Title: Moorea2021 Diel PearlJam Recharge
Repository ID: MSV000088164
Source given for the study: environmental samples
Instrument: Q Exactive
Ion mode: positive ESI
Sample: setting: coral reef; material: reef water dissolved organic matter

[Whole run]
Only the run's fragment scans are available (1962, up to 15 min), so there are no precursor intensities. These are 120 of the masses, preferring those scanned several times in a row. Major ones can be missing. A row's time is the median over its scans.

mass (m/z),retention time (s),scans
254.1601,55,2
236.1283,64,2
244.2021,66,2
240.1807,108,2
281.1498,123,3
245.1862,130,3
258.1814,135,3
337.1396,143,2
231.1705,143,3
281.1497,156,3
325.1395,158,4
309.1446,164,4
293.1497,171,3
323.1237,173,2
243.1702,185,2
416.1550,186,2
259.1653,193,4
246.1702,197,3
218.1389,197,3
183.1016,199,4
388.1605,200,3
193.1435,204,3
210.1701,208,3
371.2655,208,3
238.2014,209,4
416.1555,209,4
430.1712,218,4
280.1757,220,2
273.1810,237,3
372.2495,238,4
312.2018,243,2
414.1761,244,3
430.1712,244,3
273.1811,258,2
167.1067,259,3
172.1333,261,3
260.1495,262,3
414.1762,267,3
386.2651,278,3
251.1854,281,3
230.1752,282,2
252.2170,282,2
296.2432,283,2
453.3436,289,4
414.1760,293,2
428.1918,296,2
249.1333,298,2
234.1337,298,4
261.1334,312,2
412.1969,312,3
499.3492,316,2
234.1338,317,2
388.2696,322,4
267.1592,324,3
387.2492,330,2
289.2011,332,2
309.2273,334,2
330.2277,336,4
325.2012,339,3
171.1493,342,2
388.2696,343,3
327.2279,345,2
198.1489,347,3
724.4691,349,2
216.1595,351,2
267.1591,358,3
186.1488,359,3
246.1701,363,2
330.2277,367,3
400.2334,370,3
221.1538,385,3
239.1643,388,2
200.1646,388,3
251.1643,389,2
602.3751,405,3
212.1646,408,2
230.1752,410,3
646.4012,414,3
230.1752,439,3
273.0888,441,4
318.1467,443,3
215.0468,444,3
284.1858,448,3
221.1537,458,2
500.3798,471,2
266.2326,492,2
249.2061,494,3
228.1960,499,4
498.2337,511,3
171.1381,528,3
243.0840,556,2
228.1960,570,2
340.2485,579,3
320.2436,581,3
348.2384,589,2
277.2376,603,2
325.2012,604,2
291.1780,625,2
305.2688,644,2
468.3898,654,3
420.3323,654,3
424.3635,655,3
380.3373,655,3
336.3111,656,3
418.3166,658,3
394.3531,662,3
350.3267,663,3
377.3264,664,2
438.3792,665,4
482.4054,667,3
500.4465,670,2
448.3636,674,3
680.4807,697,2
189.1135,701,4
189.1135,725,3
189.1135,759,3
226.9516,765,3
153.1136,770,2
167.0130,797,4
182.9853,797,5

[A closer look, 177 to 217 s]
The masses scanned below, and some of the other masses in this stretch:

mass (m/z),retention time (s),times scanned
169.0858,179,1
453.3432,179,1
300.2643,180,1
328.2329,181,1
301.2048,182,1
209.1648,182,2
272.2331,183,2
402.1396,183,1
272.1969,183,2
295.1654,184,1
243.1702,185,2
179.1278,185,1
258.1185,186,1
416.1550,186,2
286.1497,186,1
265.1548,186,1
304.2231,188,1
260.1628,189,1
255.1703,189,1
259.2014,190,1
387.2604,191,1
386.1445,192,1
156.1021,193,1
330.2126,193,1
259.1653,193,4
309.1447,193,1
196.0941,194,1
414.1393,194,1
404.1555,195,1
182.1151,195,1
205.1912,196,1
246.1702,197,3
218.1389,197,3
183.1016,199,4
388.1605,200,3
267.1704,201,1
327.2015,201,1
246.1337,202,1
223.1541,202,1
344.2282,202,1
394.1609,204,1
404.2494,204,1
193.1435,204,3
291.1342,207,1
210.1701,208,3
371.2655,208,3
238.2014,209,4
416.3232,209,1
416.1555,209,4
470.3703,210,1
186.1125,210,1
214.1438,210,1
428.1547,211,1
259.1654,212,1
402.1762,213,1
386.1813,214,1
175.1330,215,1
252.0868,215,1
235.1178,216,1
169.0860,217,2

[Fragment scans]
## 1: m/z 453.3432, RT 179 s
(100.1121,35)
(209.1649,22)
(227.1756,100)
Composition C24H45N4O4+; not identified further.
Peaks:
  100.1121 = C6H14N+
  209.1649 = C12H21N2O+
  227.1756 = C12H23N2O2+

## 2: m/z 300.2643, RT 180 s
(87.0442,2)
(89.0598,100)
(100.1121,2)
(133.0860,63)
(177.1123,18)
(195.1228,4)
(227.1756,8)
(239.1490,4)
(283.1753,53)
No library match. No formula scored well. By mass alone: 89.0598 C4H9O2+. Often a marker: 89.0598 (polyethylene glycol unit); isomers are possible.

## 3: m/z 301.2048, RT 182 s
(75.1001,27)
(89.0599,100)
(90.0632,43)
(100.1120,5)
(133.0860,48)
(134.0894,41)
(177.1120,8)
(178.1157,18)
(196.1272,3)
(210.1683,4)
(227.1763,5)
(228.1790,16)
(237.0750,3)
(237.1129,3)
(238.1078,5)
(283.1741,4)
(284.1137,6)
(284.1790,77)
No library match. No formula scored well. Precursor loses NH3 to 284.1790. By mass alone: 89.0599 C4H9O2+. Often a marker: 89.0599 (polyethylene glycol unit); isomers are possible.

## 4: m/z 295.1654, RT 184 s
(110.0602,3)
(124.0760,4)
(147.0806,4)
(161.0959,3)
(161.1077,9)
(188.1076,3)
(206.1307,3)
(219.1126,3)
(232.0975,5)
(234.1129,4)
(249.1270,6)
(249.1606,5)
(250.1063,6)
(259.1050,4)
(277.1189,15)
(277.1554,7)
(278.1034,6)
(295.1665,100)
Best ion formula, uncertain: C15H23N2O4+. Another ion of the same compound would help confirm this.
Peaks:
  110.0602 = C6H8NO+
  124.0760 = C7H10NO+
  147.0806 = C10H11O+
  161.0959 = C11H13O+
  161.1077 = C10H13N2+
  188.1076 = C12H14NO+
  206.1307 = C13H18O2+•
  219.1126 = C12H15N2O2+ loss of C3H8O2
  232.0975 = C13H14NO3+
  234.1129 = C13H16NO3+ loss of C2H7NO
  249.1606 = C14H21N2O2+ loss of CH2O2
  277.1554 = C15H21N2O3+ loss of H2O
  295.1665 = C15H23N2O4+ precursor

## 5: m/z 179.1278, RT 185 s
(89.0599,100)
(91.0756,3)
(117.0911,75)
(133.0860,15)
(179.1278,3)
Tentatively 2-[2-(2-Ethoxyethoxy)ethoxy]ethanol, CCOCCOCCOCCO (C8H18O4, [M+H]+).
Peaks:
  89.0599 = C4H9O2+ loss of C4H10O2
  117.0911 = C6H13O2+ loss of C2H6O2
  133.0860 = C6H13O3+ loss of C2H6O
  179.1278 = C8H19O4+ precursor
Possible structures for C8H18O4 [M+H]+ (probability):
  2-[2-(2-Ethoxyethoxy)ethoxy]ethanol, CCOCCOCCOCCO, p=60%
  2-(2-(2-ethoxyethoxy)ethoxy)ethanol, COCCOCCOCCOC, p=10%
  not listed, p=30%

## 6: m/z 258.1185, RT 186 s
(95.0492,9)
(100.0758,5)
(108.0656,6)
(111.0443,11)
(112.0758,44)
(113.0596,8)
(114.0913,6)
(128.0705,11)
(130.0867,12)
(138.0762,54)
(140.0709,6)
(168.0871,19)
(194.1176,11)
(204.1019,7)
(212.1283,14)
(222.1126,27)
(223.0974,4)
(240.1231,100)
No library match. No formula scored well. By mass alone: 108.0656 C3H10NO3+.

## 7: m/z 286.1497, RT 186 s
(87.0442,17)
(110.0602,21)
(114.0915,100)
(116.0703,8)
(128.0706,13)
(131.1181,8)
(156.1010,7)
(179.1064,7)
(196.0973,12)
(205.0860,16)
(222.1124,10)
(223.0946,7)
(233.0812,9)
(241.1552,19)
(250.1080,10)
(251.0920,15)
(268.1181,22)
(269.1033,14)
Best ion formula, uncertain: C10H24NO8+. Another ion of the same compound would help confirm this.
Peaks:
  87.0442 = C4H7O2+
  110.0602 = C6H8NO+
  114.0915 = C6H12NO+
  116.0703 = C5H10NO2+
  128.0706 = C6H10NO2+
  196.0973 = C10H14NO3+

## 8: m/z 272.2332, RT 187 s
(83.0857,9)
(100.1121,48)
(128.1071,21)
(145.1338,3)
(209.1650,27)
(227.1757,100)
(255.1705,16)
Best ion formula, uncertain: C14H30N3O2+. This scan alone may not settle the call.
Peaks:
  83.0857 = C6H11+
  100.1121 = C6H14N+
  128.1071 = C7H14NO+
  209.1650 = C12H21N2O+
  227.1757 = C12H23N2O2+ loss of C2H7N

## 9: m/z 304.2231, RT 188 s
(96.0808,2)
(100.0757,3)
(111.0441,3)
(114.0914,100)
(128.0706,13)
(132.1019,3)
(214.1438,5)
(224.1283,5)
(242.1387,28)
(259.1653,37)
Best ion formula, uncertain: C14H30N3O4+.
Peaks:
  114.0914 = C6H12NO+
  128.0706 = C6H10NO2+
  214.1438 = C11H20NO3+ loss of C3H10N2O
  259.1653 = C12H23N2O4+ loss of C2H7N

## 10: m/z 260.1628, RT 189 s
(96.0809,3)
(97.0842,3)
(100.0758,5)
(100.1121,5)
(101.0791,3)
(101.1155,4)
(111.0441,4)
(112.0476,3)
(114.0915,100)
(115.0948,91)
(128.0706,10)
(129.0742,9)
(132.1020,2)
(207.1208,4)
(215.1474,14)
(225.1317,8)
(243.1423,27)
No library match. No formula scored well. By mass alone: 128.0706 C6H10NO2+, 114.0915 C6H12NO+, 100.0758 C5H10NO+.

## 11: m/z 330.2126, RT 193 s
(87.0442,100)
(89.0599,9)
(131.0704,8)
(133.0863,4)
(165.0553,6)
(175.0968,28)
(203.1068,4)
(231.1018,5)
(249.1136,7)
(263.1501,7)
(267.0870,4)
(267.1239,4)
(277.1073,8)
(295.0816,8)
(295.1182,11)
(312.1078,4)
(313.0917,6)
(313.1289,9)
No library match. No formula scored well. By mass alone: 89.0599 C4H9O2+, 87.0442 C4H7O2+.

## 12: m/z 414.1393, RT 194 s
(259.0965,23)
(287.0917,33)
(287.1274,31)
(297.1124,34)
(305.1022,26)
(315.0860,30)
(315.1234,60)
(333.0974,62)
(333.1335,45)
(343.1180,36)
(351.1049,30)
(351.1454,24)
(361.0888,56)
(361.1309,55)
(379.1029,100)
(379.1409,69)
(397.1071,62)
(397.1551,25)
Ion C18H24NO10+, likely [M+NH4]+ of C18H20O10; structure open.
Peaks:
  259.0965 = C15H15O4+
  287.0917 = C16H15O5+
  287.1274 = C17H19O4+
  305.1022 = C16H17O6+
  315.0860 = C17H15O6+
  333.0974 = C17H17O7+
  379.1029 = C18H19O9+ loss of H2O + NH3

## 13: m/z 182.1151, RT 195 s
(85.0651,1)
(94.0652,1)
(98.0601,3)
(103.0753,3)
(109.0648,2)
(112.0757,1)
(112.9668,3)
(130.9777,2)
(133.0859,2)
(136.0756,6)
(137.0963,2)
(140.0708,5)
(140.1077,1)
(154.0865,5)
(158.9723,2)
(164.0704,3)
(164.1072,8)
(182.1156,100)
Composition C8H17NNaO2+; not identified further. Another ion of the same compound would help confirm this.

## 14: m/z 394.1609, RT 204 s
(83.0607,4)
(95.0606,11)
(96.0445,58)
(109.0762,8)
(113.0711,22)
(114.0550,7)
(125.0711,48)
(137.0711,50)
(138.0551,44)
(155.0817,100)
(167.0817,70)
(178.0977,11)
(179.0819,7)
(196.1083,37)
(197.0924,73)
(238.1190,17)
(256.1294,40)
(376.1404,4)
Best ion formula, uncertain: C18H24N3O7+.
Peaks:
  95.0606 = C5H7N2+
  96.0445 = C5H6NO+
  109.0762 = C6H9N2+
  113.0711 = C5H9N2O+
  114.0550 = C5H8NO2+
  125.0711 = C6H9N2O+
  137.0711 = C7H9N2O+
  138.0551 = C7H8NO2+
  155.0817 = C7H11N2O2+
  167.0817 = C8H11N2O2+
  178.0977 = C9H12N3O+
  179.0819 = C9H11N2O2+
  196.1083 = C9H14N3O2+
  197.0924 = C9H13N2O3+
  238.1190 = C11H16N3O3+
  256.1294 = C11H18N3O4+

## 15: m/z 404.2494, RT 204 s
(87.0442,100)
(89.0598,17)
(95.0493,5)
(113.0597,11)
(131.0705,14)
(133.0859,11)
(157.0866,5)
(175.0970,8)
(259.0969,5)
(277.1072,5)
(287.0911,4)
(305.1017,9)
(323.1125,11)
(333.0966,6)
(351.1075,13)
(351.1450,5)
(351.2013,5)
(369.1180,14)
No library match. No formula scored well. By mass alone: 133.0859 C6H13O3+, 131.0705 C6H11O3+, 113.0597 C6H9O2+, 89.0598 C4H9O2+, 87.0442 C4H7O2+. Often a marker: 89.0598 (polyethylene glycol unit); isomers are possible.

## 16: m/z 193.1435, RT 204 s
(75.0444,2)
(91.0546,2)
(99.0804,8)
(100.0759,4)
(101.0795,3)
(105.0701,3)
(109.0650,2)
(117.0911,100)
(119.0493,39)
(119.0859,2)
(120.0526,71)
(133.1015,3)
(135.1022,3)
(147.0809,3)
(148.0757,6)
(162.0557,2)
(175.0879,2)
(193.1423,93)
Ion C9H21O4+, likely [M+H]+ of C9H20O4; structure open.

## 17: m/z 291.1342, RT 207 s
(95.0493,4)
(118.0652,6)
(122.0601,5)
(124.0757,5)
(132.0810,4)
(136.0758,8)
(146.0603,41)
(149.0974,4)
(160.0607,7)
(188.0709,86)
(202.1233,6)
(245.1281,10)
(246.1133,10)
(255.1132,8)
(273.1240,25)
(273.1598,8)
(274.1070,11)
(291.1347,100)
[M+H]+ of C15H18N2O4; probably 2-[[1-carboxy-2-(1H-indol-3-yl)ethyl]amino]butanoic acid, CCC(NC(Cc1c[nH]c2ccccc12)C(=O)O)C(=O)O or a near isomer.
Peaks:
  95.0493 = C6H7O+
  118.0652 = C8H8N+
  122.0601 = C7H8NO+
  124.0757 = C7H10NO+
  132.0810 = C9H10N+
  136.0758 = C8H10NO+
  146.0603 = C9H8NO+
  160.0607 = C6H10NO4+
  188.0709 = C11H10NO2+
  202.1233 = C13H16NO+ loss of C2H3NO3
  245.1281 = C14H17N2O2+ loss of CH2O2
  246.1133 = C14H16NO3+ loss of CH3NO
  255.1132 = C15H15N2O2+ loss of 2 H2O
  273.1240 = C15H17N2O3+ loss of H2O
  274.1070 = C15H16NO4+ loss of NH3
  291.1347 = C15H19N2O4+ precursor

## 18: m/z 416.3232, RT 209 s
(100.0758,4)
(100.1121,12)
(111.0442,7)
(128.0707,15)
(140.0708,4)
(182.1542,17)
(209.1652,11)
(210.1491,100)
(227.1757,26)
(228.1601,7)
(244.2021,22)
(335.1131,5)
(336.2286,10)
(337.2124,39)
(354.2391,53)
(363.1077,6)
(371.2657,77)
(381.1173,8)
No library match. No formula scored well. Precursor loses C2H7N to 371.2657. By mass alone: 128.0707 C6H10NO2+, 111.0442 C6H7O2+, 100.1121 C6H14N+.

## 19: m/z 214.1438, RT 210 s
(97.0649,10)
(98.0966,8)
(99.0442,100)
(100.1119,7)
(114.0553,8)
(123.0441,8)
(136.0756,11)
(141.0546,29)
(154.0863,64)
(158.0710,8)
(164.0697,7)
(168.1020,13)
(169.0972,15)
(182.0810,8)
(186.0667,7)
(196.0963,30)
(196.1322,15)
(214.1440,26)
Ion C11H20NO3+, likely [M+H]+ of C11H19NO3; structure open.
Peaks:
  97.0649 = C6H9O+
  98.0966 = C6H12N+
  99.0442 = C5H7O2+
  100.1119 = C6H14N+
  114.0553 = C5H8NO2+
  136.0756 = C8H10NO+
  141.0546 = C7H9O3+ loss of C4H11N
  154.0863 = C8H12NO2+ loss of C3H8O
  168.1020 = C9H14NO2+ loss of C2H6O
  214.1440 = C11H20NO3+ precursor

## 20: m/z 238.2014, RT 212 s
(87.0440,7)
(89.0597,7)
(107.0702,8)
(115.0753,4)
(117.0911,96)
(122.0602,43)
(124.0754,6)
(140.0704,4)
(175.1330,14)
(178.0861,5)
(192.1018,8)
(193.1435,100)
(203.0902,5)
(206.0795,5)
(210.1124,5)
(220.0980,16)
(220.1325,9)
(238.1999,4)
Ion C11H28NO4+, likely [M+NH4]+ of C11H24O4; structure open.
Peaks:
  87.0440 = C4H7O2+
  89.0597 = C4H9O2+
  107.0702 = C4H11O3+
  115.0753 = C6H11O2+
  117.0911 = C6H13O2+
  175.1330 = C9H19O3+
  193.1435 = C9H21O4+ loss of C2H7N
  238.1999 = C11H28NO4+ precursor

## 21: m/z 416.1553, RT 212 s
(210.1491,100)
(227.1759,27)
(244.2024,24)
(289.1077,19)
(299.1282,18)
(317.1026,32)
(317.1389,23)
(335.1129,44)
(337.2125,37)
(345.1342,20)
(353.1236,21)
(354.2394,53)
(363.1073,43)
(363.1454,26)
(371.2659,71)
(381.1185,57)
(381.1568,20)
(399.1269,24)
Best ion formula, uncertain: C18H26NO10+.
Peaks:
  210.1491 = C12H20NO2+
  289.1077 = C16H17O5+
  317.1026 = C17H17O6+
  335.1129 = C17H19O7+
  353.1236 = C17H21O8+ loss of CH5NO2
  363.1073 = C18H19O8+ loss of 2 H2O + NH3
  381.1185 = C18H21O9+ loss of H2O + NH3

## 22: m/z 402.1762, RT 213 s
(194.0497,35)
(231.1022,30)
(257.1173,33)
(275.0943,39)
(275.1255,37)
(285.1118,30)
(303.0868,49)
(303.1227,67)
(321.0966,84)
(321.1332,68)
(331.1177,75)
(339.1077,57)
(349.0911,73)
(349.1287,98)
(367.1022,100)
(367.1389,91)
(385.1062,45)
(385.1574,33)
Ion C18H28NO9+, likely [M+NH4]+ of C18H24O9; structure open.
Peaks:
  257.1173 = C16H17O3+
  285.1118 = C17H17O4+
  303.0868 = C16H15O6+
  303.1227 = C17H19O5+
  321.0966 = C16H17O7+
  321.1332 = C17H21O6+
  331.1177 = C18H19O6+
  339.1077 = C16H19O8+
  349.1287 = C18H21O7+ loss of 2 H2O + NH3
  367.1389 = C18H23O8+ loss of H2O + NH3

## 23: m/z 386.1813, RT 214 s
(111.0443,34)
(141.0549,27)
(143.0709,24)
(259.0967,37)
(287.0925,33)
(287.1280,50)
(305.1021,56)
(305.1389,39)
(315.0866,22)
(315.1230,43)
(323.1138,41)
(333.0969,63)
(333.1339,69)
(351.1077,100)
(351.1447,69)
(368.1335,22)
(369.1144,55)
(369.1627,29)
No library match. No formula scored well. Precursor loses H2O + NH3 to 351.1447. By mass alone: 143.0709 C7H11O3+, 141.0549 C7H9O3+, 111.0443 C6H7O2+.

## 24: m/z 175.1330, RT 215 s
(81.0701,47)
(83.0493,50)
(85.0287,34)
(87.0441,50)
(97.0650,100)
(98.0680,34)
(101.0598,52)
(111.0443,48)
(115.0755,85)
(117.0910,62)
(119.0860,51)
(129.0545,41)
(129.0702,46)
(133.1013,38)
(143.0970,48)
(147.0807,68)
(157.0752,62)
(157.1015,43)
Ion C9H19O3+, likely [M+H]+ of C9H18O3; structure open.
Peaks:
  81.0701 = C6H9+
  83.0493 = C5H7O+
  85.0287 = C4H5O2+
  87.0441 = C4H7O2+ loss of C5H12O
  97.0650 = C6H9O+
  101.0598 = C5H9O2+ loss of C4H10O
  115.0755 = C6H11O2+ loss of C3H8O
  117.0910 = C6H13O2+ loss of C3H6O

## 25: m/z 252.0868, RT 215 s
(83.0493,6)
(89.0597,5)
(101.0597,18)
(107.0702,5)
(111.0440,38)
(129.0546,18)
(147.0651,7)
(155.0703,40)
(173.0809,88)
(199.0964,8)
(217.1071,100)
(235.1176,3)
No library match. No formula scored well. By mass alone: 173.0809 C8H13O4+, 155.0703 C8H11O3+, 129.0546 C6H9O3+, 111.0440 C6H7O2+, 101.0597 C5H9O2+, 89.0597 C4H9O2+, 83.0493 C5H7O+.

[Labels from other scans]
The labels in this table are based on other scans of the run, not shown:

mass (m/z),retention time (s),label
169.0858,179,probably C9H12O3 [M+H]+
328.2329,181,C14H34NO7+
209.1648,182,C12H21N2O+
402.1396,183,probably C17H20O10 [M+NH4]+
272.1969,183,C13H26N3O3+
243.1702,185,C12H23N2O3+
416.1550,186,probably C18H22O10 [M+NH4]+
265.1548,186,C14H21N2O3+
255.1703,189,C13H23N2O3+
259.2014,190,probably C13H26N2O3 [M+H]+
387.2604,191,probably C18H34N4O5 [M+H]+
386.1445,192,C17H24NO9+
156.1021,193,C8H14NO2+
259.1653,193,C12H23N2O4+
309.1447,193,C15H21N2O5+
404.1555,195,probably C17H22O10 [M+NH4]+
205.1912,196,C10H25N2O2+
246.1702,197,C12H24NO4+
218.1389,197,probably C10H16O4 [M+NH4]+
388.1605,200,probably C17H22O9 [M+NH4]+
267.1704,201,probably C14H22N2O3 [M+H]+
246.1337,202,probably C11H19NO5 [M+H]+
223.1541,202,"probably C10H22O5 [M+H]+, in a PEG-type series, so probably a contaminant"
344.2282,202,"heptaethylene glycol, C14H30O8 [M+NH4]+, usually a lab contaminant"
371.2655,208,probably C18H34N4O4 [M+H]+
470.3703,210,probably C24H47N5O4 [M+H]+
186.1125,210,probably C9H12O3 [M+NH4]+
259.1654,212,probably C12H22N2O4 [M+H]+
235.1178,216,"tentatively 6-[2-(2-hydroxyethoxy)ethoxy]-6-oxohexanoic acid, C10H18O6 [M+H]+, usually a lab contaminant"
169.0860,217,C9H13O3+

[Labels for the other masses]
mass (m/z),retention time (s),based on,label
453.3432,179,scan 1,C24H45N4O4+
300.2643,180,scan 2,unknown
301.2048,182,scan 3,unknown
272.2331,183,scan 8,tentatively C14H30N3O2+
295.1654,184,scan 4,tentatively C15H23N2O4+
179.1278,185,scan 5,"tentatively 2-[2-(2-Ethoxyethoxy)ethoxy]ethanol, C8H18O4 [M+H]+, usually a lab contaminant"
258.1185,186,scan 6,unknown
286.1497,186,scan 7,tentatively C10H24NO8+
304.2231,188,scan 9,tentatively C14H30N3O4+
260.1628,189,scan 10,unknown
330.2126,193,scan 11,unknown
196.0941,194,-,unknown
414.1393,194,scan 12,probably C18H20O10 [M+NH4]+
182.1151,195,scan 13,probably C8H17NNaO2+
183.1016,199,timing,probably [M+H-H2O]+ of the molecule that gives 218.1389 (C10H16O4)
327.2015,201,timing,"probably [M+H]+ of the molecule that gives 344.2282 (heptaethylene glycol), usually a lab contaminant"
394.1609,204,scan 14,tentatively C18H24N3O7+
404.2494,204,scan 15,unknown
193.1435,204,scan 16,probably C9H20O4 [M+H]+
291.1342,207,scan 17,"likely 2-[[1-carboxy-2-(1H-indol-3-yl)ethyl]amino]butanoic acid or an isomer, C15H18N2O4 [M+H]+"
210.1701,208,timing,probably [M+NH4]+ of the molecule that gives 193.1435 (C9H20O4)
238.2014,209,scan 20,probably C11H24O4 [M+NH4]+
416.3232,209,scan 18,unknown
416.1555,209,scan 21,tentatively C18H26NO10+
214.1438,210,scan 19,probably C11H19NO3 [M+H]+
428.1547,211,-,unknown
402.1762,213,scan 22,probably C18H24O9 [M+NH4]+
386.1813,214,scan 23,unknown
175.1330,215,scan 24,probably C9H18O3 [M+H]+
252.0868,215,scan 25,unknown

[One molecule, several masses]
- At 197 s, 2 masses probably come from one molecule, C10H16O4: 218.1389 [M+NH4]+ and 183.1016 [M+H-H2O]+.
- At 202 s, 2 masses probably come from one molecule, heptaethylene glycol (C14H30O8), usually a lab contaminant: 344.2282 [M+NH4]+ and 327.2015 [M+H]+.
- At 204 s, 2 masses probably come from one molecule, C9H20O4: 193.1435 [M+H]+ and 210.1701 [M+NH4]+.